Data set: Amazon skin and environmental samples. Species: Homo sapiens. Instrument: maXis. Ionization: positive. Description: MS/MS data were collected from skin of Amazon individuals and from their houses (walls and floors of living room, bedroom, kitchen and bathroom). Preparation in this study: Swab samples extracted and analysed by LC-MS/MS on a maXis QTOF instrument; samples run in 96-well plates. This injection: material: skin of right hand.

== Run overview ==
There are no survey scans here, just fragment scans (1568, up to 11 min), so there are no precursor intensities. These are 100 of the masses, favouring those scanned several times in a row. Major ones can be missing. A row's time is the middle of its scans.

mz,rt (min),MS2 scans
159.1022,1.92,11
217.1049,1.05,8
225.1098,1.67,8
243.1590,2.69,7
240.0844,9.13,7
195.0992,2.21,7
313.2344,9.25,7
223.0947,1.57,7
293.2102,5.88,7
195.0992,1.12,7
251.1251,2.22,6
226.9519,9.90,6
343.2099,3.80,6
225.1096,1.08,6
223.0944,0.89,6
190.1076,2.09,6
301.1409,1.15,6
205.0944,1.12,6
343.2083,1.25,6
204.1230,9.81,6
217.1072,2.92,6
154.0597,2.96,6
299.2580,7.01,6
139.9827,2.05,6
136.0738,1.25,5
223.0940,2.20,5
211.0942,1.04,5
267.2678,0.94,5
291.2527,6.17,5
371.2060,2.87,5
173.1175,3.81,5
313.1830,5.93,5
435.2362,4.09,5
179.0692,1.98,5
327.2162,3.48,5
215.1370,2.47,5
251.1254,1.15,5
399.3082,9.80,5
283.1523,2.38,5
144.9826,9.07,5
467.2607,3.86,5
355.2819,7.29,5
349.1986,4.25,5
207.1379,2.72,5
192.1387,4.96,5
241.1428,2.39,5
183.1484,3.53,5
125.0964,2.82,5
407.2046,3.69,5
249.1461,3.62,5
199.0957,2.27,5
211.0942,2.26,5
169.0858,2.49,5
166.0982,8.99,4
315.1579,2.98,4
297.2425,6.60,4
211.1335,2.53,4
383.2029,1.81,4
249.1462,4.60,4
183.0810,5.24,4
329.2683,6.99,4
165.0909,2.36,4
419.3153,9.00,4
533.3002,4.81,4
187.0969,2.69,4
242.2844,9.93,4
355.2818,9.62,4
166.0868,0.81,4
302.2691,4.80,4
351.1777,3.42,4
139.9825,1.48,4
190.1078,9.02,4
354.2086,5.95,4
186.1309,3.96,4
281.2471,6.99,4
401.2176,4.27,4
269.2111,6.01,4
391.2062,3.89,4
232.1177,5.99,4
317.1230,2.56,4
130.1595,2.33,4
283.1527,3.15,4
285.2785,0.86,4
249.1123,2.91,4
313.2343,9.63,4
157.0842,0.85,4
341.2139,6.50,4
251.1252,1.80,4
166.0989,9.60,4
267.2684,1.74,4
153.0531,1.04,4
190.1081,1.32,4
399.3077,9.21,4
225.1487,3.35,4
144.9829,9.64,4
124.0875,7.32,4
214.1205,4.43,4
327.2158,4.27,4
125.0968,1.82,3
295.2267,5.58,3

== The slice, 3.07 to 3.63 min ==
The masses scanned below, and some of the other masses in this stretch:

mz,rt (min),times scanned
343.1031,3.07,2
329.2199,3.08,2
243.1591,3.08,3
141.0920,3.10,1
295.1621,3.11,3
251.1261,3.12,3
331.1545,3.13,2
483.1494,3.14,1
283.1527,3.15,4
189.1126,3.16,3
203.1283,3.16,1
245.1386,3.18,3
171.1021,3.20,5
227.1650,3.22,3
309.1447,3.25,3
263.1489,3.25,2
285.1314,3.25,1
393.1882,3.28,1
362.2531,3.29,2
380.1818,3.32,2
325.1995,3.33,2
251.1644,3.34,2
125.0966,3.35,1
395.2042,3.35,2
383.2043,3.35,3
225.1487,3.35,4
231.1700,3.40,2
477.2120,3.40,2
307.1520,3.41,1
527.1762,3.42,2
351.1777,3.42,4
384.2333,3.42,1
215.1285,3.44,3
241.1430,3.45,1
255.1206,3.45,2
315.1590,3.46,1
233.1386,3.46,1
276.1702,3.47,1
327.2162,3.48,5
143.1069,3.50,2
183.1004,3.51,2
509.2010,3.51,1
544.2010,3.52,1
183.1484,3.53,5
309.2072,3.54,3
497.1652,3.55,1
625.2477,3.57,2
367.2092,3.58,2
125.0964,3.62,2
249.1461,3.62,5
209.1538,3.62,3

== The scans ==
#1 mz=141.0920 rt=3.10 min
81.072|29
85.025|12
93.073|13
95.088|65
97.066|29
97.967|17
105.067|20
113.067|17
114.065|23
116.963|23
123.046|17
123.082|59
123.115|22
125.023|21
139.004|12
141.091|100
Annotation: Tentative composition C8H13O2+.

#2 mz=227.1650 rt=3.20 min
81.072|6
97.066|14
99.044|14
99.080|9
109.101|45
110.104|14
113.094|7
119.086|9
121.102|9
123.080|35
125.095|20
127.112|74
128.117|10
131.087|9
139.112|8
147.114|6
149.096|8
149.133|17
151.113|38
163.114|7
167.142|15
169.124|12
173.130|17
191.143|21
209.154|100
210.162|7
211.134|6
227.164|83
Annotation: Composition C13H23O3+; not identified further.
Peak assignments: 97.066 C6H9O+; 99.044 C5H7O2+; 99.080 C6H11O+; 109.101 C8H13+; 119.086 C9H11+; 123.080 C8H11O+; 125.095 C8H13O+; 127.112 C8H15O+; 139.112 C9H15O+; 149.096 C10H13O+; 149.133 C11H17+; 191.143 C13H19O+; 209.154 C13H21O2+; 211.134 C12H19O3+; 227.164 precursor

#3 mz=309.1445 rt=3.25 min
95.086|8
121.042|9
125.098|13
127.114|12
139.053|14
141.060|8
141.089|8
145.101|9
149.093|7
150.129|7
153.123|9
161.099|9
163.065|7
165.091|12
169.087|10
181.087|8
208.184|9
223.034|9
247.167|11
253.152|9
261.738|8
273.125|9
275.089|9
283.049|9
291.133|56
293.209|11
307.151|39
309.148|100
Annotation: Precursor loses H2O to 291.133. Fragments with one fitting formula: 145.101 C11H13+, 95.086 C7H11+.

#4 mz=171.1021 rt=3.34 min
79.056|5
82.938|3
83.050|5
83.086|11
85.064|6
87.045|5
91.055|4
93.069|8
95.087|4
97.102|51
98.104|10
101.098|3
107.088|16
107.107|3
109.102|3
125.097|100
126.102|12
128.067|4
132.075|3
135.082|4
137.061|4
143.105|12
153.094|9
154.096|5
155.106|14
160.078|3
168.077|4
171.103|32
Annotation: Composition C9H15O3+; not identified further.
Candidates for C9H14O3 [M+H]+, with the chance of each: 3-butyl-3-methyloxolane-2,5-dione, CCCCC1(C)CC(=O)OC1=O (0.05); 3,3,4,4-tetramethyloxane-2,6-dione, CC1(C)CC(=O)OC(=O)C1(C)C (0.05); 3-methyl-3-propyloxane-2,6-dione, CCCC1(C)CCC(=O)OC1=O (0.03); other (0.87)
Peak assignments: 83.050 C5H7O+; 83.086 C6H11+; 85.064 C5H9O+; 87.045 C4H7O2+; 91.055 C7H7+; 93.069 C7H9+; 97.102 C7H13+; 125.097 C8H13O+; 171.103 precursor

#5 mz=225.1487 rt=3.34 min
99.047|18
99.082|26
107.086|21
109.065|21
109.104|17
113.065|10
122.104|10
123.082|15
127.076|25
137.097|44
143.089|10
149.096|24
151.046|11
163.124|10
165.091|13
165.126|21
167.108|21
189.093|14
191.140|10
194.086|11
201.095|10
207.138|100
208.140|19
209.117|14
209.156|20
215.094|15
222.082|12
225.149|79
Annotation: Composition C13H21O3+; not identified further.
Peak assignments: 107.086 C8H11+; 109.065 C7H9O+; 127.076 C7H11O2+; 137.097 C9H13O+; 149.096 C10H13O+; 165.091 C10H13O2+; 165.126 C11H17O+; 207.138 C13H19O2+; 209.117 C12H17O3+; 225.149 precursor

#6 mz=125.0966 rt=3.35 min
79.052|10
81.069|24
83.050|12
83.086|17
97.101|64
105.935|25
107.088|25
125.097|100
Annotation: Composition C8H13O+; not identified further.
Candidates for C8H12O [M+H]+, with the chance of each: 2,5,5-trimethylcyclopent-2-en-1-one, CC1=CCC(C)(C)C1=O (0.04); 2,3-Dimethyl-2-cyclohexen-1-one, CC1=C(C)C(=O)CCC1 (0.04); 3,5-dimethylhexa-2,4-dienal, CC(C)=CC(C)=CC=O (0.03); CC1=C(C=O)C(C)CC1 (in silico) (0.03); other (0.86)
Peak assignments: 81.069 C6H9+; 83.050 C5H7O+; 83.086 C6H11+; 97.101 C7H13+; 125.097 precursor

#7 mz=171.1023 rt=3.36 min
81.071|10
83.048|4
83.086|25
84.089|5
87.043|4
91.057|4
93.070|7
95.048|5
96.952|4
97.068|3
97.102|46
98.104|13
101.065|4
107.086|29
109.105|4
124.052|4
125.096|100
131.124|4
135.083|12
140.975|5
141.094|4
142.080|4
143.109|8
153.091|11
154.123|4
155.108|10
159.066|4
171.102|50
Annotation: Composition C9H15O3+; not identified further.
Peak assignments: 81.071 C6H9+; 83.086 C6H11+; 93.070 C7H9+; 97.102 C7H13+; 107.086 C8H11+; 125.096 C8H13O+; 153.091 C9H13O2+; 171.102 precursor

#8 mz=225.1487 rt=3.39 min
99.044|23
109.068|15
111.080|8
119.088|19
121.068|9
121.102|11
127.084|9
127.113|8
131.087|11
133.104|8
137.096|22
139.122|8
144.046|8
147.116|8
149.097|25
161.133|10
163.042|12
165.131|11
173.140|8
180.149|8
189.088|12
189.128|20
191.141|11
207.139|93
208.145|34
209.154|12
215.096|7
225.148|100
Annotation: Composition C13H21O3+; not identified further.
Peak assignments: 99.044 C5H7O2+; 111.080 C7H11O+; 131.087 C10H11+; 137.096 C9H13O+; 147.116 C11H15+; 161.133 C12H17+; 189.128 C13H17O+; 207.139 C13H19O2+; 225.148 precursor

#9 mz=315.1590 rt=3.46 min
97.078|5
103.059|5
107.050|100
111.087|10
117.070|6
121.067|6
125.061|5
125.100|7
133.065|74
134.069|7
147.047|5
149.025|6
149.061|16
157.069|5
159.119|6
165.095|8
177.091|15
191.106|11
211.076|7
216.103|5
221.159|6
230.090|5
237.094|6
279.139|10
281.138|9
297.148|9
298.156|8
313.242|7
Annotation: Likely formula C19H22O4 ([M+H]+, ion C19H23O4+).
Peak assignments: 107.050 C7H7O+; 117.070 C9H9+; 133.065 C9H9O+; 177.091 C11H13O2+; 191.106 C12H15O2+; 211.076 C14H11O2+; 279.139 C19H19O2+; 297.148 C19H21O3+

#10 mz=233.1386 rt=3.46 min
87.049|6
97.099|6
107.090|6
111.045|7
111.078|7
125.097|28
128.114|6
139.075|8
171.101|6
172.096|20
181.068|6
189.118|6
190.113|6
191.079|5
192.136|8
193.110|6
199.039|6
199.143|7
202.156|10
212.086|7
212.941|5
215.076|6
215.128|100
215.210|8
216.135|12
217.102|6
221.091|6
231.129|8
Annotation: Tentative composition C11H21O5+.
Candidates for C11H20O5 [M+H]+, with the chance of each: 3-(2-hydroxyethoxycarbonyl)-2-propylpentanoic acid, CCCC(C(=O)O)C(CC)C(=O)OCCO (0.20); 2-ethyl-3-(2-hydroxyethoxycarbonyl)hexanoic acid, CCCC(C(=O)OCCO)C(CC)C(=O)O (0.12); 2-(2-hydroxyoctanoyloxy)propanoic acid, CCCCCCC(O)C(=O)OC(C)C(=O)O (0.06); other (0.62)
Peak assignments: 111.045 C6H7O2+; 125.097 C8H13O+; 139.075 C8H11O2+; 171.101 C9H15O3+; 215.128 C11H19O4+

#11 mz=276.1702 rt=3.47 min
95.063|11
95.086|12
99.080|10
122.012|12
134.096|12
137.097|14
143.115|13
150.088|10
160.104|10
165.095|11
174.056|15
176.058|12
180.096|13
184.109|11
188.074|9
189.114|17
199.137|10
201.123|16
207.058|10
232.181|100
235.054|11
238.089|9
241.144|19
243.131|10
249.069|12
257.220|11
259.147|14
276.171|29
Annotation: Likely formula C15H21N3O2 ([M+H]+, ion C15H22N3O2+). A better scan would help confirm this.
Peak assignments: 95.086 C7H11+; 99.080 C6H11O+; 134.096 C9H12N+; 137.097 C9H13O+; 176.058 C9H8N2O2+•; 184.109 C8H14N3O2+; 189.114 C12H15NO+•; 232.181 C14H22N3+; 276.171 precursor

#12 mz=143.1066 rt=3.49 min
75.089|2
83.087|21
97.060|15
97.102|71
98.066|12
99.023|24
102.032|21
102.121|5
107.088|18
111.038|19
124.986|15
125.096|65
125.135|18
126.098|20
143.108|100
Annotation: Composition C8H15O2+; not identified further. A better scan would help confirm this.

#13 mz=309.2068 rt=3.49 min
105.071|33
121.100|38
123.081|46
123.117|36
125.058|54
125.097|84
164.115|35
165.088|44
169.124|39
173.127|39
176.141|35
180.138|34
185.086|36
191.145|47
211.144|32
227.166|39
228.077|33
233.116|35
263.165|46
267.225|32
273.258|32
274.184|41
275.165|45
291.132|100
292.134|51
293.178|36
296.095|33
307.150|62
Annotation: Composition C18H29O4+; not identified further. A better scan would help confirm this. Much of the strong signal is not assigned to this ion.

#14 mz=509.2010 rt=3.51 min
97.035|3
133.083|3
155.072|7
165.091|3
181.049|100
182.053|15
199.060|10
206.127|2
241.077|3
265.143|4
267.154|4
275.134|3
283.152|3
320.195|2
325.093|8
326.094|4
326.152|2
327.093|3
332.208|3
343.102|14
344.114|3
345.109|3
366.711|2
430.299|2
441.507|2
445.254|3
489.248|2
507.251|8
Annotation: Tentative composition C25H33O11+. A better scan would help confirm this.
Peak assignments: 181.049 C9H9O4+; 199.060 C9H11O5+; 265.143 C15H21O4+; 325.093 C15H17O8+; 343.102 C15H19O9+

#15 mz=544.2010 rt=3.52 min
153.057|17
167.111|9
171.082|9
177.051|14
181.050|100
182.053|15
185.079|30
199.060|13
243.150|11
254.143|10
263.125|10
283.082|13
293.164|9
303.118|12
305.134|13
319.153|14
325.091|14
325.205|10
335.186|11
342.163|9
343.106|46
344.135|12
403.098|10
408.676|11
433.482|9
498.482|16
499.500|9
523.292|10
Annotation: Tentative composition C24H34NO13+.
Candidates for C24H30O13 [M+NH4]+, with the chance of each: COc1cc(C(=O)OCC2OC(Oc3cc(OC)c(OC)c(OC)c3)C(O)C(O)C2O)cc(OC)c1O (0.18); other (0.82)
Peak assignments: 153.057 C11H7N+•; 181.050 C9H9O4+; 199.060 C9H11O5+; 283.082 C13H15O7+; 319.153 C18H23O5+; 325.091 C15H17O8+; 325.205 C21H27NO2+•; 335.186 C19H27O5+; 344.135 C15H22NO8+

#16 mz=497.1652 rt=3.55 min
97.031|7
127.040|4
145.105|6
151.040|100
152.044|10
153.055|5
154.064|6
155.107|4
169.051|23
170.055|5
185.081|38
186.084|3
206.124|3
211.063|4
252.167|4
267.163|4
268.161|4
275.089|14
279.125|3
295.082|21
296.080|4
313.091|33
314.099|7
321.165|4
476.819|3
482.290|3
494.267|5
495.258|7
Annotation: Likely formula C23H28O12 ([M+H]+, ion C23H29O12+). A better scan would help confirm this.
Candidates for C23H28O12 [M+H]+, with the chance of each: COc1cc(C(=O)OCC2OC(Oc3cc(OC)c(OC)c(OC)c3)C(O)C(O)C2O)ccc1O (0.15); other (0.85)
Peak assignments: 151.040 C8H7O3+; 153.055 C8H9O3+; 155.107 C9H15O2+; 185.081 C9H13O4+; 295.082 C14H15O7+; 313.091 C14H17O8+

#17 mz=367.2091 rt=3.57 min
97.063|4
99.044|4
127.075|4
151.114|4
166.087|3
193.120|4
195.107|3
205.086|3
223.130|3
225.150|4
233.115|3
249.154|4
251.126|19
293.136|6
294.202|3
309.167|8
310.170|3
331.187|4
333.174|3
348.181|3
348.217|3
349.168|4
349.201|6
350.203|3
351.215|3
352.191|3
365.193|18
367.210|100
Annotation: Tentative composition C18H32NaO6+.

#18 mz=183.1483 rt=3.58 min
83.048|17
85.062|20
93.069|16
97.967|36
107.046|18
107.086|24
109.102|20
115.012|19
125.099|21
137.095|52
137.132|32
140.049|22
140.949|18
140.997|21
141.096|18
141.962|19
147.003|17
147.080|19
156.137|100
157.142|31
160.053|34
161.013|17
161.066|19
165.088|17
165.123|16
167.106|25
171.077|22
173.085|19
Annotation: Tentative composition C10H19N2O+. A better scan would help confirm this. Much of the strong signal is not assigned to this ion.

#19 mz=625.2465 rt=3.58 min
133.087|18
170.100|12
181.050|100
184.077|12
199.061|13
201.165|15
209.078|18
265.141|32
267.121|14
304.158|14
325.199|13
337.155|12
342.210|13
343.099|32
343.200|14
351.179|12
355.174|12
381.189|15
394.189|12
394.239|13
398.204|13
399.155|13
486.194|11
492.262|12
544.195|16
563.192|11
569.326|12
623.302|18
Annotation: Tentative composition C30H41O14+. A better scan would help confirm this.

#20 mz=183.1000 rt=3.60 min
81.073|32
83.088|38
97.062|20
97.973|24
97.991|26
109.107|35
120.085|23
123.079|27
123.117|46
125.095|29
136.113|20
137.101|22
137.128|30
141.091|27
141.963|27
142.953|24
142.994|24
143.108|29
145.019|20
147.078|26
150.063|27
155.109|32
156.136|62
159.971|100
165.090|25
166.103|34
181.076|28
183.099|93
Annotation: Precursor loses H2O to 165.090, 2 H2O to 147.078, C2H4O2 to 123.079. Fragments with one fitting formula: 123.117 C9H15+.

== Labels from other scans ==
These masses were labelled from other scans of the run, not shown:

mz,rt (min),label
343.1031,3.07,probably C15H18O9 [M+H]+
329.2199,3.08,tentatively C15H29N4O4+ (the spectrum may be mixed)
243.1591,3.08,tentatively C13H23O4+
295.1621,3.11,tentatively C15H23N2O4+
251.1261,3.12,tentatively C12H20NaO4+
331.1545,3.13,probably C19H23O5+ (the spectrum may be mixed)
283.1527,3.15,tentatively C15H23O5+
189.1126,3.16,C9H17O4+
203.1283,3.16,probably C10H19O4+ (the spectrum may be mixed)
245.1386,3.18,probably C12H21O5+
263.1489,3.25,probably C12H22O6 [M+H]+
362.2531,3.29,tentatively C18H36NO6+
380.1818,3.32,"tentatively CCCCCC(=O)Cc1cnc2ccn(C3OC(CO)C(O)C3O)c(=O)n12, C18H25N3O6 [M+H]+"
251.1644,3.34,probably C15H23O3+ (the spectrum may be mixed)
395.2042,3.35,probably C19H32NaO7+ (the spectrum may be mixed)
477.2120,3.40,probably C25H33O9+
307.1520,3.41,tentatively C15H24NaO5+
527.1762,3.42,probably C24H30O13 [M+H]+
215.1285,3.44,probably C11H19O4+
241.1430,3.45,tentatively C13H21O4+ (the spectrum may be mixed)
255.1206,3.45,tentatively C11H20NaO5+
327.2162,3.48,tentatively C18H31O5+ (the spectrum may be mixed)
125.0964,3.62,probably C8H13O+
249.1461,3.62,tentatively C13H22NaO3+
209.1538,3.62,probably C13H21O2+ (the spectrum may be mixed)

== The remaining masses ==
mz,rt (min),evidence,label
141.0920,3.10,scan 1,tentatively C8H13O2+
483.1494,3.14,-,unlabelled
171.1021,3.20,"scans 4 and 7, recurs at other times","C9H15O3+ (perhaps background, or a peak's tail)"
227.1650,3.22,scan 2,C13H23O3+
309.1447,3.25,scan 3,unlabelled
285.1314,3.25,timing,probably [M+Na]+ of the molecule that gives 263.1489 (C12H22O6)
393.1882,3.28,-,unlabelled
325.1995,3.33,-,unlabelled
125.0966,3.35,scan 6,C8H13O+
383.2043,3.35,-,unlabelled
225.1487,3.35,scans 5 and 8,C13H21O3+
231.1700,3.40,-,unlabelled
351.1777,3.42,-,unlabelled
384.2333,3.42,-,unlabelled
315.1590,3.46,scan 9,probably C19H22O4 [M+H]+
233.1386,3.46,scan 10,tentatively C11H21O5+
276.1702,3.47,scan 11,probably C15H21N3O2 [M+H]+
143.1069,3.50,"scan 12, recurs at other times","probably C8H15O2+ (perhaps background, or a peak's tail)"
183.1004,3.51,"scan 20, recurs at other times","unlabelled (perhaps background, or a peak's tail)"
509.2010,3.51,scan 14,tentatively C25H33O11+
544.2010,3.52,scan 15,tentatively C24H34NO13+
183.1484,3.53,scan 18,tentatively C10H19N2O+ (the spectrum may be mixed)
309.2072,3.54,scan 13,probably C18H29O4+ (the spectrum may be mixed)
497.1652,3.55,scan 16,probably C23H28O12 [M+H]+
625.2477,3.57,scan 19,tentatively C30H41O14+
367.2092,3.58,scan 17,tentatively C18H32NaO6+

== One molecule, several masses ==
- At 3.25 min, 2 masses probably come from one molecule, C12H22O6: 263.1489 [M+H]+ and 285.1314 [M+Na]+.